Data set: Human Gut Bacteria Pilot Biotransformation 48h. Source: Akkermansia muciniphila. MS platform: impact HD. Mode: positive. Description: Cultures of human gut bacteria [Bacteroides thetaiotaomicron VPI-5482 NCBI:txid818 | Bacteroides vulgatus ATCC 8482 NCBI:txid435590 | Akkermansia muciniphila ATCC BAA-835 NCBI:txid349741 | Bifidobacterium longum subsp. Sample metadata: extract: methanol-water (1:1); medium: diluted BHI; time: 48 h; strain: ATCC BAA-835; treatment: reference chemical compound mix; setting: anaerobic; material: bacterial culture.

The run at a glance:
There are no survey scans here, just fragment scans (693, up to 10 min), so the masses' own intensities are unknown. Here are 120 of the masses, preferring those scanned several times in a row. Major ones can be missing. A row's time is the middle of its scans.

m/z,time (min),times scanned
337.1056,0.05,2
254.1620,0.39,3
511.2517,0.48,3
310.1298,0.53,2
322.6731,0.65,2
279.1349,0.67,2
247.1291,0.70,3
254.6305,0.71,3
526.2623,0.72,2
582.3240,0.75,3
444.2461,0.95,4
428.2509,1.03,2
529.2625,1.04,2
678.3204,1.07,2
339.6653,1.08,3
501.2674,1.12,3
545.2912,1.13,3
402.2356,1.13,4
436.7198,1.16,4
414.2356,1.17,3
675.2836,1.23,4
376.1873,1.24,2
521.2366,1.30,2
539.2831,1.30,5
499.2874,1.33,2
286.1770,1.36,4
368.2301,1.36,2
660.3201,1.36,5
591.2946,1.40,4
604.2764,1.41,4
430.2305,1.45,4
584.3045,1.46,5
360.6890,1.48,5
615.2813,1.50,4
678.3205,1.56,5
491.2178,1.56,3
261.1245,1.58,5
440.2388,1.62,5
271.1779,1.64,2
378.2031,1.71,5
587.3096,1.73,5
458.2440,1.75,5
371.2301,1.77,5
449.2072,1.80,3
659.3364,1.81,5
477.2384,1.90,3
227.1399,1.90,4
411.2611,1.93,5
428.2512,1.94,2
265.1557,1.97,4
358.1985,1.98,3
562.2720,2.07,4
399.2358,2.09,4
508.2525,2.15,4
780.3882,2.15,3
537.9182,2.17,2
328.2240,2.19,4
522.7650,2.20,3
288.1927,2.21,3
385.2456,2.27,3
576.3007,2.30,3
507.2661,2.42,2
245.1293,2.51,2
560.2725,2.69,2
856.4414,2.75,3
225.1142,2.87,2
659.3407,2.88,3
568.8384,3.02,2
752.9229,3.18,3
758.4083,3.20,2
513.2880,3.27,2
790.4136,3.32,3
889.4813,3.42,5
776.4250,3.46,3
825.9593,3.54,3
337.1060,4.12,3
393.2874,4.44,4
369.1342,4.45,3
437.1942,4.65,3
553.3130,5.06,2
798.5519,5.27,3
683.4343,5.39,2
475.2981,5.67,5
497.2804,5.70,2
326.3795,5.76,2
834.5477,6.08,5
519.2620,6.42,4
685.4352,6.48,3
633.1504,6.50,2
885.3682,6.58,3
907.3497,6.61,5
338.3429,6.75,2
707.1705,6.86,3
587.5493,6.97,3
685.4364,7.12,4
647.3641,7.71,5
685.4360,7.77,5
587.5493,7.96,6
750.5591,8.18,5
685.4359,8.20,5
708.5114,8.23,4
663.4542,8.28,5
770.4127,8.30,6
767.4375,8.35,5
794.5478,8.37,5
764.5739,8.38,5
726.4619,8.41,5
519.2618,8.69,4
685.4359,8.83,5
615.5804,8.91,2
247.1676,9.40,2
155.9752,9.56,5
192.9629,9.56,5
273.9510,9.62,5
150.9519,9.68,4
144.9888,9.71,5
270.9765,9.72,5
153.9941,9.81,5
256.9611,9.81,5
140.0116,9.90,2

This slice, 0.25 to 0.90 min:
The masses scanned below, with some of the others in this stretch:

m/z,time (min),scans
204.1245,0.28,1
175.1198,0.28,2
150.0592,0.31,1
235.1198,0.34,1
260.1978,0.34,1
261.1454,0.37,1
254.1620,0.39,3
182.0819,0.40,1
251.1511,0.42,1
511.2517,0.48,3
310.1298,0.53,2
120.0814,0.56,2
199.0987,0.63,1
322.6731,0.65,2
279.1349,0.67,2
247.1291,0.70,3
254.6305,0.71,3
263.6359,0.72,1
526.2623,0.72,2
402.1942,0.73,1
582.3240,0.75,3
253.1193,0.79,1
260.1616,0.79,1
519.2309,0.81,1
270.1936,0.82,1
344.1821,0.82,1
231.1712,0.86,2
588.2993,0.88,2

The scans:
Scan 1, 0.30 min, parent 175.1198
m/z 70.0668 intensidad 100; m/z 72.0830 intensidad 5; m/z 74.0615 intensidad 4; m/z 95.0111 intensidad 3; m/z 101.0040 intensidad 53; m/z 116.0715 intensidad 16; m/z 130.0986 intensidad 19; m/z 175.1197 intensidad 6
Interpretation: Likely Arginine, NC(N)=NCCCC(N)C(=O)O (C6H14N4O2, [M+H]+). Much of the strong signal is not assigned to this ion.

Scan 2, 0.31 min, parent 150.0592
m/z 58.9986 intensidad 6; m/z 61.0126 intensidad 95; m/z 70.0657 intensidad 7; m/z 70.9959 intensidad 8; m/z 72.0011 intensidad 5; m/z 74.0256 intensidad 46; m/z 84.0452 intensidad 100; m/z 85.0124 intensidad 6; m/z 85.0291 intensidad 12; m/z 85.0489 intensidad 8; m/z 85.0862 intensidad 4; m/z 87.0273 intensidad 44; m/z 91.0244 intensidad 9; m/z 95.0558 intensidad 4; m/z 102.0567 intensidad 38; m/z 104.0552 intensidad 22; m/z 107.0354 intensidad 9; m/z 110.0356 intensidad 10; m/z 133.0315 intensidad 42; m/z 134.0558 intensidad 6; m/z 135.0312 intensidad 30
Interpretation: The ion is C5H12NO2S+. This scan alone may not settle the call.

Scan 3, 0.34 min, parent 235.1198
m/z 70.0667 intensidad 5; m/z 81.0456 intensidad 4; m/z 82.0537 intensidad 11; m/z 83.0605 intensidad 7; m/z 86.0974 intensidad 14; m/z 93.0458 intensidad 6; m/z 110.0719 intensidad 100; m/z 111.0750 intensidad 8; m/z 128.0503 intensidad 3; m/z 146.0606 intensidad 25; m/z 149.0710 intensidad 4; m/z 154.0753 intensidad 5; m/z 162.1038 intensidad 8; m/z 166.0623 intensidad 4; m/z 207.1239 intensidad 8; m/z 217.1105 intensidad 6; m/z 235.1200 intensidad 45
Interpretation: The ion is C11H15N4O2+. Class: Carboxylic acids and derivatives.
Assigned peaks: 235.1200 = C11H15N4O2+ (precursor); 217.1105 = C11H13N4O+ (loss of H2O); 162.1038 = C9H12N3+ (loss of C2H3NO2); 149.0710 = C8H9N2O+ (loss of C3H6N2O); 146.0606 = C9H8NO+ (loss of C2H7N3O); 110.0719 = C5H8N3+; 93.0458 = C5H5N2+; 86.0974 = C5H12N+; 83.0605 = C4H7N2+

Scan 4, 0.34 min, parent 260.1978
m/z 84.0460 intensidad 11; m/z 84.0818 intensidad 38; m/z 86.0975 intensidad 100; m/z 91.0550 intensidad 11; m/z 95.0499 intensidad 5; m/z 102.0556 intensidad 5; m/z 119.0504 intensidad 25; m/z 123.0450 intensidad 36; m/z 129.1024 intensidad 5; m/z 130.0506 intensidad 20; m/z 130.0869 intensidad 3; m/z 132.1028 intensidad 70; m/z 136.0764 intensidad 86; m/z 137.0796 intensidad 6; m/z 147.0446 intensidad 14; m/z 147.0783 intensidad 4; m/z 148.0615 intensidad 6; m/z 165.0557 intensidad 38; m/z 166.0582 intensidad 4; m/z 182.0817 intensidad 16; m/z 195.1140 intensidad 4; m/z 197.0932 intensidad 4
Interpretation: Tentative composition C12H26N3O3+. Class: Carboxylic acids and derivatives.
Assigned peaks: 147.0783 = C5H11N2O3+; 136.0764 = C8H10NO+; 132.1028 = C6H14NO2+; 130.0506 = C5H8NO3+; 129.1024 = C6H13N2O+; 123.0450 = C7H7O2+; 119.0504 = C8H7O+; 102.0556 = C4H8NO2+; 95.0499 = C6H7O+; 91.0550 = C7H7+; 86.0975 = C5H12N+; 84.0818 = C5H10N+

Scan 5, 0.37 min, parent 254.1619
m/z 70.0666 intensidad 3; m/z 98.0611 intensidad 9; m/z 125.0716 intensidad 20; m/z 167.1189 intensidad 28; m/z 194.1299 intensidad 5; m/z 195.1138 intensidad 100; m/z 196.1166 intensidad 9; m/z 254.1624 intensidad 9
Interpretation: [M+H]+ of C11H19N5O2; a weak lead is Verpacamide A, NC(N)=NCCCC1NC(=O)C2CCCN2C1=O or something close to it. Class: Carboxylic acids and derivatives.
Assigned peaks: 254.1624 = C11H20N5O2+ (precursor); 195.1138 = C10H15N2O2+ (loss of CH5N3); 194.1299 = C10H16N3O+ (loss of CH4N2O); 167.1189 = C9H15N2O+ (loss of C2H5N3O); 125.0716 = C6H9N2O+; 98.0611 = C5H8NO+

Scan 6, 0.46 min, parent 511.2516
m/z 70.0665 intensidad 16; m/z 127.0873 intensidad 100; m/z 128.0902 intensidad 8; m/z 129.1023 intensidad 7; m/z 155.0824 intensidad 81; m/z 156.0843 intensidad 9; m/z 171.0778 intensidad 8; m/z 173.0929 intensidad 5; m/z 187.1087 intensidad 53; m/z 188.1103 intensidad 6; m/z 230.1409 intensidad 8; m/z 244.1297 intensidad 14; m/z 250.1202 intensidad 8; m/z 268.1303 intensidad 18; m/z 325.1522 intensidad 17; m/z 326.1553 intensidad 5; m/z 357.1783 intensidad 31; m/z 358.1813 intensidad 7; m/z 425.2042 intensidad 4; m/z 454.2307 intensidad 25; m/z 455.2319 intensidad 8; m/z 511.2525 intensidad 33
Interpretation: [M+H]+ of C22H34N6O8; a weak lead is CC(NC(=O)C1CCCN1C(=O)CNC(=O)C1CC(O)CN1C(=O)C1CCCN1C(=O)CN)C(=O)O or something close to it. Class: Polypeptides.
Assigned peaks: 511.2525 = C22H35N6O8+ (precursor); 454.2307 = C20H32N5O7+ (loss of C2H3NO); 425.2042 = C19H29N4O7+ (loss of C3H6N2O); 357.1783 = C15H25N4O6+; 325.1522 = C14H21N4O5+; 268.1303 = C12H18N3O4+; 250.1202 = C12H16N3O3+; 187.1087 = C8H15N2O3+; 173.0929 = C7H13N2O3+; 171.0778 = C7H11N2O3+; 155.0824 = C7H11N2O2+; 129.1023 = C6H13N2O+; 127.0873 = C6H11N2O+; 70.0665 = C4H8N+

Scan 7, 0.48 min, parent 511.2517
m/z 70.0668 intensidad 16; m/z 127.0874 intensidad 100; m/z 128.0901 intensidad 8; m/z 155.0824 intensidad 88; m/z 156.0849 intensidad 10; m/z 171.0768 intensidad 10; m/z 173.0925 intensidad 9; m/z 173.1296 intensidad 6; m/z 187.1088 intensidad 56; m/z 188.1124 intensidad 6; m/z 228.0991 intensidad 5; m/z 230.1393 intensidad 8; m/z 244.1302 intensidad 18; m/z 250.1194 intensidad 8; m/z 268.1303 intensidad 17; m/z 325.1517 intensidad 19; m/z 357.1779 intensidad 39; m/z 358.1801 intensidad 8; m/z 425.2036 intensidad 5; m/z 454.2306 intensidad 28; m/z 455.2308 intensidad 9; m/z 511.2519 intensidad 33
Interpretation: [M+H]+ of C22H34N6O8; a weak lead is CC(NC(=O)C1CCCN1C(=O)CNC(=O)C1CC(O)CN1C(=O)C1CCCN1C(=O)CN)C(=O)O or something close to it. Class: Polypeptides.
Assigned peaks: 511.2519 = C22H35N6O8+ (precursor); 454.2306 = C20H32N5O7+ (loss of C2H3NO); 357.1779 = C15H25N4O6+; 325.1517 = C14H21N4O5+; 268.1303 = C12H18N3O4+; 250.1194 = C12H16N3O3+; 244.1302 = C10H18N3O4+; 230.1393 = C11H20NO4+; 228.0991 = C9H14N3O4+; 187.1088 = C8H15N2O3+; 173.1296 = C8H17N2O2+; 173.0925 = C7H13N2O3+; 171.0768 = C7H11N2O3+; 155.0824 = C7H11N2O2+; 127.0874 = C6H11N2O+

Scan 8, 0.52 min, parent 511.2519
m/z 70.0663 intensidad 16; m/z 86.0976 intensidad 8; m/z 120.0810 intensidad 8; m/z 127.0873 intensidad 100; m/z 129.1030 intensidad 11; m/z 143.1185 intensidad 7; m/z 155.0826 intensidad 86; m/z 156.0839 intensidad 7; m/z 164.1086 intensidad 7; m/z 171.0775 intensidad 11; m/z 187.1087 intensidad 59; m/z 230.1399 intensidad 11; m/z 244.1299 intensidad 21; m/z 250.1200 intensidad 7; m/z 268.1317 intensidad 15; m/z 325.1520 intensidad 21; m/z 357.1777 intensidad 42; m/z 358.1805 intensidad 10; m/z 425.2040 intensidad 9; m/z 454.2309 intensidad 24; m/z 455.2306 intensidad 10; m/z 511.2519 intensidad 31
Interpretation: [M+H]+ of C22H34N6O8; a weak lead is CC(NC(=O)C1CCCN1C(=O)CNC(=O)C1CC(O)CN1C(=O)C1CCCN1C(=O)CN)C(=O)O or something close to it.
Assigned peaks: 511.2519 = C22H35N6O8+ (precursor); 455.2306 = C21H33N3O8+•; 454.2309 = C20H32N5O7+ (loss of C2H3NO); 425.2040 = C19H29N4O7+ (loss of C3H6N2O); 357.1777 = C15H25N4O6+; 325.1520 = C14H21N4O5+; 268.1317 = C12H18N3O4+; 250.1200 = C12H16N3O3+; 244.1299 = C10H18N3O4+; 230.1399 = C11H20NO4+; 187.1087 = C8H15N2O3+; 171.0775 = C7H11N2O3+; 164.1086 = C10H14NO+; 155.0826 = C7H11N2O2+; 143.1185 = C7H15N2O+; 129.1030 = C6H13N2O+; 127.0873 = C6H11N2O+; 120.0810 = C8H10N+; 86.0976 = C5H12N+; 70.0663 = C4H8N+

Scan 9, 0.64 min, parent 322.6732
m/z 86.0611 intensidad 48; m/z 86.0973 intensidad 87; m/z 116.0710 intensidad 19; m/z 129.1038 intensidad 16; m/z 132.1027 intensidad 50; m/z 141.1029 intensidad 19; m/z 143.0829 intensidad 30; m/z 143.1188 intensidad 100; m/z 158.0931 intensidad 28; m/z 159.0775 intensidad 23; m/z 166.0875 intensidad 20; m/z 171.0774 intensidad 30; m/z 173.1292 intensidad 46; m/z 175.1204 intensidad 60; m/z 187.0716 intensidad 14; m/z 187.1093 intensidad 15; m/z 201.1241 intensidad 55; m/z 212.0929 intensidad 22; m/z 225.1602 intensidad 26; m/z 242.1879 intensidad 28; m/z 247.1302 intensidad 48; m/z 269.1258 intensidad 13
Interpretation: Low-mass fragments fit 116.0710 C5H10NO2+, 86.0973 C5H12N+, 86.0611 C4H8NO+.

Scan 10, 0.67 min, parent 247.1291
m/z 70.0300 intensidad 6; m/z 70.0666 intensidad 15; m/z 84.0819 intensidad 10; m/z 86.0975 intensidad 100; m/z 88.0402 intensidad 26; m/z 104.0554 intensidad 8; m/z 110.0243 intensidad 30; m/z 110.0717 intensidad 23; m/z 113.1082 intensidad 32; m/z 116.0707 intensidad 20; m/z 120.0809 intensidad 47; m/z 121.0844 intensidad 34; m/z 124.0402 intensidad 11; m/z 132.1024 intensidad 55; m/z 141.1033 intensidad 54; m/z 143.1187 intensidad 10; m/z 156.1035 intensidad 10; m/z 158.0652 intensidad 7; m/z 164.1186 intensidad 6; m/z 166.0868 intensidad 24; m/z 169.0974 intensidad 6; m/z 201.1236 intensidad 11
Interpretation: Tentative composition C10H19N2O5+. This scan alone may not settle the call.
Assigned peaks: 201.1236 = C9H17N2O3+ (loss of CH2O2); 169.0974 = C8H13N2O2+ (loss of C2H6O3); 166.0868 = C9H12NO2+; 156.1035 = C8H14NO2+ (loss of C2H5NO3); 143.1187 = C7H15N2O+; 141.1033 = C7H13N2O+; 132.1024 = C6H14NO2+; 124.0402 = C6H6NO2+; 120.0809 = C8H10N+; 116.0707 = C5H10NO2+; 113.1082 = C6H13N2+; 110.0243 = C5H4NO2+; 88.0402 = C3H6NO2+; 86.0975 = C5H12N+; 84.0819 = C5H10N+; 70.0300 = C3H4NO+

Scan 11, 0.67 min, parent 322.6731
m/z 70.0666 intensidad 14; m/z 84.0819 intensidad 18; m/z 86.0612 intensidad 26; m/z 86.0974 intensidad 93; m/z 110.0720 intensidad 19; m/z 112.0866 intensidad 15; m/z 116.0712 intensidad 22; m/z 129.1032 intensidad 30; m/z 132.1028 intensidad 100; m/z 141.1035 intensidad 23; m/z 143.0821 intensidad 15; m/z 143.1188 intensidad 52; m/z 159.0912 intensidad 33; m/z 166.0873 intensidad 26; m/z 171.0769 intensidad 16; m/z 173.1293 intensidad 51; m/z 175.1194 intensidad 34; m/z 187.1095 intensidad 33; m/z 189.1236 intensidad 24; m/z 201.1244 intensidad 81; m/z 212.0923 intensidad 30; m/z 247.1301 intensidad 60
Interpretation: Low-mass fragments fit 116.0712 C5H10NO2+, 110.0720 C5H8N3+, 86.0974 C5H12N+, 86.0612 C4H8NO+, 84.0819 C5H10N+.

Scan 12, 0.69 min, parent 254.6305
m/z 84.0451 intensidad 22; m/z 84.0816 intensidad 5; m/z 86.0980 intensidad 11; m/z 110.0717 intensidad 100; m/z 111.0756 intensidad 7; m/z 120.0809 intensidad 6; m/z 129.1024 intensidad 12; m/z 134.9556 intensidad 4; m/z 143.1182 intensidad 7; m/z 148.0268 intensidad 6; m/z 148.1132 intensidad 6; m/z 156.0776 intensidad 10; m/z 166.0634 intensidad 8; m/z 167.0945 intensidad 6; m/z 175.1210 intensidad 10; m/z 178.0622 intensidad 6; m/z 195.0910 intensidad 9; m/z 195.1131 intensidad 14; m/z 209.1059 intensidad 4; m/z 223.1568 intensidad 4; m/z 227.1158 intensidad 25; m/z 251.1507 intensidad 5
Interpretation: Unknown.

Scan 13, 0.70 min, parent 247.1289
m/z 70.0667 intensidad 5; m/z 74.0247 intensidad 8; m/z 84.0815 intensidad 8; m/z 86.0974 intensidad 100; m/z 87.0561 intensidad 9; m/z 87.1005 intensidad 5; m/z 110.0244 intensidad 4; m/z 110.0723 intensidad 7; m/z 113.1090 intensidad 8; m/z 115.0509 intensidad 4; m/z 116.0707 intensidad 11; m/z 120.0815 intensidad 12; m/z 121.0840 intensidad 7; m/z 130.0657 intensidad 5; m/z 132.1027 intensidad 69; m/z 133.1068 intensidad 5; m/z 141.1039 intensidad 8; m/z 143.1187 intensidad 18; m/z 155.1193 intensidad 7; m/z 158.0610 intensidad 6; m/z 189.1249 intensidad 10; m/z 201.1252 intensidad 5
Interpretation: Level 3: C10H18N2O5 | [M+H]+ | aspartylleucine or isomer | C(C(=O)O)C(N)C(=O)NC(CC(C)C)C(=O)O. Class: Organic acids and derivatives / Carboxylic acids and derivatives.
Assigned peaks: 201.1252 = C9H17N2O3+ (loss of CH2O2); 189.1249 = C8H17N2O3+ (loss of C2H2O2); 155.1193 = C8H15N2O+ (loss of C2H4O4); 143.1187 = C7H15N2O+; 141.1039 = C7H13N2O+; 132.1027 = C6H14NO2+; 120.0815 = C8H10N+; 116.0707 = C5H10NO2+; 115.0509 = C4H7N2O2+; 113.1090 = C6H13N2+; 110.0244 = C5H4NO2+; 87.0561 = C3H7N2O+; 86.0974 = C5H12N+; 84.0815 = C5H10N+

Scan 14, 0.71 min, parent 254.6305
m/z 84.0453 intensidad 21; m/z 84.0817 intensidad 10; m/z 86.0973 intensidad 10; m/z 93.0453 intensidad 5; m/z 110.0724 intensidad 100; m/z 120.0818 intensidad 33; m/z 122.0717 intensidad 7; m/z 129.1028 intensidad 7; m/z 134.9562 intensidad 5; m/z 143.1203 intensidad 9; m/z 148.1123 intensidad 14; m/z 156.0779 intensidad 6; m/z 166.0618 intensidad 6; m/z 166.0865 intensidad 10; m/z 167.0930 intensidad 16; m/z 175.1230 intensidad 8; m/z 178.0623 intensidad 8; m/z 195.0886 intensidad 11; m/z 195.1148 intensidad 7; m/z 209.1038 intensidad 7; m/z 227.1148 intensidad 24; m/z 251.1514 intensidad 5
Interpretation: No annotation.

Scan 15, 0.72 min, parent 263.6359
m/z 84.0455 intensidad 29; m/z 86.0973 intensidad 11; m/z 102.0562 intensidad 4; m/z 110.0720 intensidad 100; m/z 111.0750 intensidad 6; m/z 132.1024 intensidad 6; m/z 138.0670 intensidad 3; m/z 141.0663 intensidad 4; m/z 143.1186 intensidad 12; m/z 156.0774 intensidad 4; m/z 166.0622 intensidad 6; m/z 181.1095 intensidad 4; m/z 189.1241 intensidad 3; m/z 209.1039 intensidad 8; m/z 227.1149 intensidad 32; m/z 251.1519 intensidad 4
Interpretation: No annotation.

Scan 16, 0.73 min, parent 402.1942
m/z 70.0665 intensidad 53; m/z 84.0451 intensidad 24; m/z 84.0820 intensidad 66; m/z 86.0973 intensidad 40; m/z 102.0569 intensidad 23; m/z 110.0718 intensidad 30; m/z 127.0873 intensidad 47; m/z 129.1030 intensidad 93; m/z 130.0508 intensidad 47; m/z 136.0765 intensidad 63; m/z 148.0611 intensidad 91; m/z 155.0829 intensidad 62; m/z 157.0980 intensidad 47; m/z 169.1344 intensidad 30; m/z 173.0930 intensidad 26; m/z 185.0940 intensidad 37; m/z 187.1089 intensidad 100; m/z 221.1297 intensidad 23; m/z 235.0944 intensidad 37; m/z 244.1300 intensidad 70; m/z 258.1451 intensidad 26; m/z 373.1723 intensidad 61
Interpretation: Low-mass fragments fit 173.0930 C7H13N2O3+, 169.1344 C9H17N2O+, 157.0980 C7H13N2O2+, 155.0829 C7H11N2O2+, 136.0765 C8H10NO+, 130.0508 C5H8NO3+, 129.1030 C6H13N2O+, 127.0873 C6H11N2O+, 110.0718 C5H8N3+, 86.0973 C5H12N+, 84.0820 C5H10N+, 84.0451 C4H6NO+.

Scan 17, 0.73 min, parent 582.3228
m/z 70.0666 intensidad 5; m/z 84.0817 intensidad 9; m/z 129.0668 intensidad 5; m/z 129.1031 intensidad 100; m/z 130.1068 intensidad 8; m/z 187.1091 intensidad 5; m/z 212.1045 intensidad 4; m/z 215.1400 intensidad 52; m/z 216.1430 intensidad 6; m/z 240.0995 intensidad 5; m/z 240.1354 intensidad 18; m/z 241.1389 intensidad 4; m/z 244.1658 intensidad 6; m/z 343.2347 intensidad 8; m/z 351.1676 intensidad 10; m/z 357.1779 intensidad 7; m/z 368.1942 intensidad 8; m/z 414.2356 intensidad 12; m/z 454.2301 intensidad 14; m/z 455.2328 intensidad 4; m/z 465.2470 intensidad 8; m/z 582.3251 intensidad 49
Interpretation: Ion C26H44N7O8+, likely [M+H]+ of C26H43N7O8; structure open.
Possible structures for C26H43N7O8 [M+H]+ (probability): CC(C)C(NC(=O)C1CCCN1C(=O)C(CCCCN)NC(=O)C(CCC(N)=O)NC(=O)C1CCC(=O)N1)C(=O)O (in silico) 14%; not listed 86%
Assigned peaks: 582.3251 = C26H44N7O8+ (precursor); 465.2470 = C21H33N6O6+; 414.2356 = C18H32N5O6+; 368.1942 = C16H26N5O5+; 351.1676 = C16H23N4O5+; 240.1354 = C11H18N3O3+; 240.0995 = C10H14N3O4+; 215.1400 = C10H19N2O3+; 187.1091 = C8H15N2O3+; 129.1031 = C6H13N2O+; 129.0668 = C5H9N2O2+; 84.0817 = C5H10N+

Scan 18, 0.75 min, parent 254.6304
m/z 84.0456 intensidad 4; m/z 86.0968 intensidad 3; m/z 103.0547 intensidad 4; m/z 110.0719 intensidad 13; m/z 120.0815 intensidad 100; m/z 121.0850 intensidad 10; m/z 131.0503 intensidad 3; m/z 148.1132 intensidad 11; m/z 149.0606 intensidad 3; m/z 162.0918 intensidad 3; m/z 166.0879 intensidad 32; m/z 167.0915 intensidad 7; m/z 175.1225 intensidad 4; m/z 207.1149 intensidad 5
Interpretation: Unassigned.

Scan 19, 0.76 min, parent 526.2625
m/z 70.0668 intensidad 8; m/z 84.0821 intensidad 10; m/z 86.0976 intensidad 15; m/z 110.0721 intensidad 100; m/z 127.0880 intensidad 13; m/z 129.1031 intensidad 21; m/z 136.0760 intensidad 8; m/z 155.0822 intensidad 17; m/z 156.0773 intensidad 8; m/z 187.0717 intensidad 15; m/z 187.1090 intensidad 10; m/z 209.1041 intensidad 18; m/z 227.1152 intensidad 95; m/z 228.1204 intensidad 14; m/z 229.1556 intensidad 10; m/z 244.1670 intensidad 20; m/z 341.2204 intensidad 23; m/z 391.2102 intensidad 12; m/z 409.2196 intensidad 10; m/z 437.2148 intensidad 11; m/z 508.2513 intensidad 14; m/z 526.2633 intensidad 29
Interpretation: [M+H]+ of C22H35N7O8; a weak lead is CC(C)CC(NC(=O)CNC(=O)C(N)CCC(=O)O)C(=O)NC(Cc1cnc[nH]1)C(=O)NC(C)C(=O)O or something close to it. Class: Polypeptides.
Possible structures for C22H35N7O8 [M+H]+ (probability): CC(C)CC(NC(=O)CNC(=O)C(N)CCC(=O)O)C(=O)NC(Cc1cnc[nH]1)C(=O)NC(C)C(=O)O 24%; CCC(C)C(NC(=O)CNC(=O)C(N)CCC(=O)O)C(=O)NC(Cc1cnc[nH]1)C(=O)NC(C)C(=O)O (in silico) 3%; not listed 73%
Assigned peaks: 526.2633 = C22H36N7O8+ (precursor); 244.1670 = C11H22N3O3+; 229.1556 = C11H21N2O3+; 227.1152 = C9H15N4O3+; 187.1090 = C8H15N2O3+; 187.0717 = C7H11N2O4+; 156.0773 = C6H10N3O2+; 155.0822 = C7H11N2O2+; 136.0760 = C8H10NO+; 129.1031 = C6H13N2O+; 127.0880 = C6H11N2O+; 110.0721 = C5H8N3+; 86.0976 = C5H12N+; 84.0821 = C5H10N+

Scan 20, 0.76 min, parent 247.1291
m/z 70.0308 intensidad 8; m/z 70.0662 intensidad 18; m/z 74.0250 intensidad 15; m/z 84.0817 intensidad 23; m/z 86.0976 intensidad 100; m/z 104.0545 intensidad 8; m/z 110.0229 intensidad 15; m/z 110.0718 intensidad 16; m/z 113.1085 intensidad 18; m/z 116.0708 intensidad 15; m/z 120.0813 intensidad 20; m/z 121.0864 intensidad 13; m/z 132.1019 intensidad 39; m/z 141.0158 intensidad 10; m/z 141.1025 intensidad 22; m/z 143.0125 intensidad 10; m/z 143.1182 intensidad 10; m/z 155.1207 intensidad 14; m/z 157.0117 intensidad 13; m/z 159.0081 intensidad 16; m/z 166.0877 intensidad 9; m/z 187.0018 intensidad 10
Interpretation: [M+H]+ of C10H18N2O5; a weak lead is aspartylleucine, CC(C)CC(NC(=O)C(N)CC(=O)O)C(=O)O or something close to it. Class: Carboxylic acids and derivatives. This scan alone may not settle the call.
Possible structures for C10H18N2O5 [M+H]+ (probability): aspartylleucine, CC(C)CC(NC(=O)C(N)CC(=O)O)C(=O)O 20%; beta-Aspartylleucine, CC(C)CC(NC(=O)CC(N)C(=O)O)C(=O)O 5%; Asp-Ile, CCC(C)C(NC(=O)C(N)CC(=O)O)C(=O)O 4%; 2-[(2-amino-3-carboxypropanoyl)amino]hexanoic acid, CCCCC(NC(=O)C(N)CC(=O)O)C(=O)O 3%; Leu-Asp, CC(C)CC(N)C(=O)NC(CC(=O)O)C(=O)O 3%; not listed 65%
Assigned peaks: 166.0877 = C9H12NO2+; 143.1182 = C7H15N2O+; 141.1025 = C7H13N2O+; 132.1019 = C6H14NO2+; 121.0864 = C5H13O3+; 120.0813 = C8H10N+; 116.0708 = C5H10NO2+; 113.1085 = C6H13N2+; 86.0976 = C5H12N+; 84.0817 = C5H10N+; 74.0250 = C2H4NO2+; 70.0662 = C4H8N+

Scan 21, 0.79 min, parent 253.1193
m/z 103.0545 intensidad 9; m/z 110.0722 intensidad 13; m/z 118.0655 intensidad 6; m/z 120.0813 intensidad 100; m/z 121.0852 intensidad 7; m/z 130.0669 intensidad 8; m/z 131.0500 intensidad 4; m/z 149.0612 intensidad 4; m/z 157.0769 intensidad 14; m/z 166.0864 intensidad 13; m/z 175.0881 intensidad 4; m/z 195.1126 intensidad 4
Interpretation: [M+H]+ of C12H16N2O4; a weak lead is Ser-phe, NC(CO)C(=O)NC(Cc1ccccc1)C(=O)O or something close to it. Class: Carboxylic acids and derivatives.
Possible structures for C12H16N2O4 [M+H]+ (probability): Ser-phe, NC(CO)C(=O)NC(Cc1ccccc1)C(=O)O 26%; H-Phe-Ser-OH, NC(Cc1ccccc1)C(=O)NC(CO)C(=O)O 6%; not listed 68%
Assigned peaks: 175.0881 = C10H11N2O+ (loss of C2H6O3); 166.0864 = C9H12NO2+ (loss of C3H5NO2); 157.0769 = C10H9N2+; 149.0612 = C9H9O2+; 131.0500 = C9H7O+; 130.0669 = C9H8N+; 120.0813 = C8H10N+; 118.0655 = C8H8N+; 103.0545 = C8H7+

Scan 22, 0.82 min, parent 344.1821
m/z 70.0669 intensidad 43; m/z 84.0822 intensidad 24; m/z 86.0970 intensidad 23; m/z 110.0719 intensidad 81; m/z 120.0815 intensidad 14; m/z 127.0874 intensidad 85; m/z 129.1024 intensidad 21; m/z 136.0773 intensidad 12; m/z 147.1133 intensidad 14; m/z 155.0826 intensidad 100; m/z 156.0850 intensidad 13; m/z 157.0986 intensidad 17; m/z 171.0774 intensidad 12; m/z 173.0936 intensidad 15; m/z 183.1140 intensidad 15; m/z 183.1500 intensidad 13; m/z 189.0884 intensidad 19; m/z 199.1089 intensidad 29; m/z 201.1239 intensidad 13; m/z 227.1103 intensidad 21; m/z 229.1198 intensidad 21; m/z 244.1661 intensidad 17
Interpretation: Tentative composition C15H26N3O6+.
Assigned peaks: 244.1661 = C11H22N3O3+; 229.1198 = C10H17N2O4+; 201.1239 = C9H17N2O3+; 199.1089 = C9H15N2O3+; 189.0884 = C7H13N2O4+; 183.1500 = C10H19N2O+; 183.1140 = C9H15N2O2+; 173.0936 = C7H13N2O3+; 171.0774 = C7H11N2O3+; 157.0986 = C7H13N2O2+; 155.0826 = C7H11N2O2+; 147.1133 = C6H15N2O2+; 136.0773 = C8H10NO+; 129.1024 = C6H13N2O+; 127.0874 = C6H11N2O+; 120.0815 = C8H10N+; 110.0719 = C5H8N3+; 86.0970 = C5H12N+; 84.0822 = C5H10N+

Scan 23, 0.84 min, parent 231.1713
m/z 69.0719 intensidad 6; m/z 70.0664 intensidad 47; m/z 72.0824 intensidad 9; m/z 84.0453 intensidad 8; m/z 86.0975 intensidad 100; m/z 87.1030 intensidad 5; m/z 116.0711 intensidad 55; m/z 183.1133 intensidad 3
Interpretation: Ion C11H23N2O3+, likely [M+H]+ of C11H22N2O3; structure open. Class: Carboxylic acids and derivatives. This scan alone may not settle the call.
Assigned peaks: 116.0711 = C5H10NO2+; 86.0975 = C5H12N+; 84.0453 = C4H6NO+; 70.0664 = C4H8N+

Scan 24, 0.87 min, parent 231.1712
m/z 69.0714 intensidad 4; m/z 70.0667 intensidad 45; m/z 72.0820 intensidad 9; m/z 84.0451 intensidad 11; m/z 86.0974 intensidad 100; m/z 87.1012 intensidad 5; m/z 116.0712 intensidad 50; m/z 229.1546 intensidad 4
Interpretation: [M+H]+ of C11H22N2O3; a weak lead is H-Ile-Val-OH, CCC(C)C(N)C(=O)NC(C(=O)O)C(C)C or something close to it. Class: Carboxylic acids and derivatives.
Possible structures for C11H22N2O3 [M+H]+ (probability): H-Ile-Val-OH, CCC(C)C(N)C(=O)NC(C(=O)O)C(C)C 11%; Leucylvaline, CC(C)CC(N)C(=O)NC(C(=O)O)C(C)C 9%; not listed 80%
Assigned peaks: 116.0712 = C5H10NO2+; 86.0974 = C5H12N+; 84.0451 = C4H6NO+; 72.0820 = C4H10N+

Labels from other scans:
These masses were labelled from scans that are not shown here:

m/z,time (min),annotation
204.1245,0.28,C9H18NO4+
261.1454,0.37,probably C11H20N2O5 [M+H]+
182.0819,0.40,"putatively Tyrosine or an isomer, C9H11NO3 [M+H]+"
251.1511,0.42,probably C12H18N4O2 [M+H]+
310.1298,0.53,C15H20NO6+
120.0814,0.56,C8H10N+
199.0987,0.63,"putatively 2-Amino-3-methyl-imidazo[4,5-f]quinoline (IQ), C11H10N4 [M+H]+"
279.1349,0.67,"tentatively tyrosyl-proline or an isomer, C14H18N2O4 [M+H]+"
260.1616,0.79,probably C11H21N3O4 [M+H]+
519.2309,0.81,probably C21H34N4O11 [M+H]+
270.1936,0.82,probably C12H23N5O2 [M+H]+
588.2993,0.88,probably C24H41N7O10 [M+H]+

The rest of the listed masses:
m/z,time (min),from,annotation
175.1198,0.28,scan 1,"likely Arginine, C6H14N4O2 [M+H]+ (the spectrum may be mixed)"
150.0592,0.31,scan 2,probably C5H12NO2S+
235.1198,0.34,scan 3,C11H15N4O2+
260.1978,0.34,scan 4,tentatively C12H26N3O3+
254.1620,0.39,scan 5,"tentatively Verpacamide A or an isomer, C11H19N5O2 [M+H]+"
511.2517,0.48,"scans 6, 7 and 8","tentatively CC(NC(=O)C1CCCN1C(=O)CNC(=O)C1CC(O)CN1C(=O)C1CCCN1C(=O)CN)C(=O)O or an isomer, C22H34N6O8 [M+H]+"
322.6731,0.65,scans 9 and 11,unknown
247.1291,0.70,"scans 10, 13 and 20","tentatively aspartylleucine or an isomer, C10H18N2O5 [M+H]+"
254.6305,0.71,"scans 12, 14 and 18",unknown
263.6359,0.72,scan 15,unknown
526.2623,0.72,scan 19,"tentatively CC(C)CC(NC(=O)CNC(=O)C(N)CCC(=O)O)C(=O)NC(Cc1cnc[nH]1)C(=O)NC(C)C(=O)O or an isomer, C22H35N7O8 [M+H]+"
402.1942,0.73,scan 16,unknown
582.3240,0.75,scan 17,probably C26H43N7O8 [M+H]+
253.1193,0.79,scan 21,"tentatively Ser-phe or an isomer, C12H16N2O4 [M+H]+"
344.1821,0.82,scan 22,tentatively C15H26N3O6+
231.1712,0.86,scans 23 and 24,"tentatively H-Ile-Val-OH or an isomer, C11H22N2O3 [M+H]+"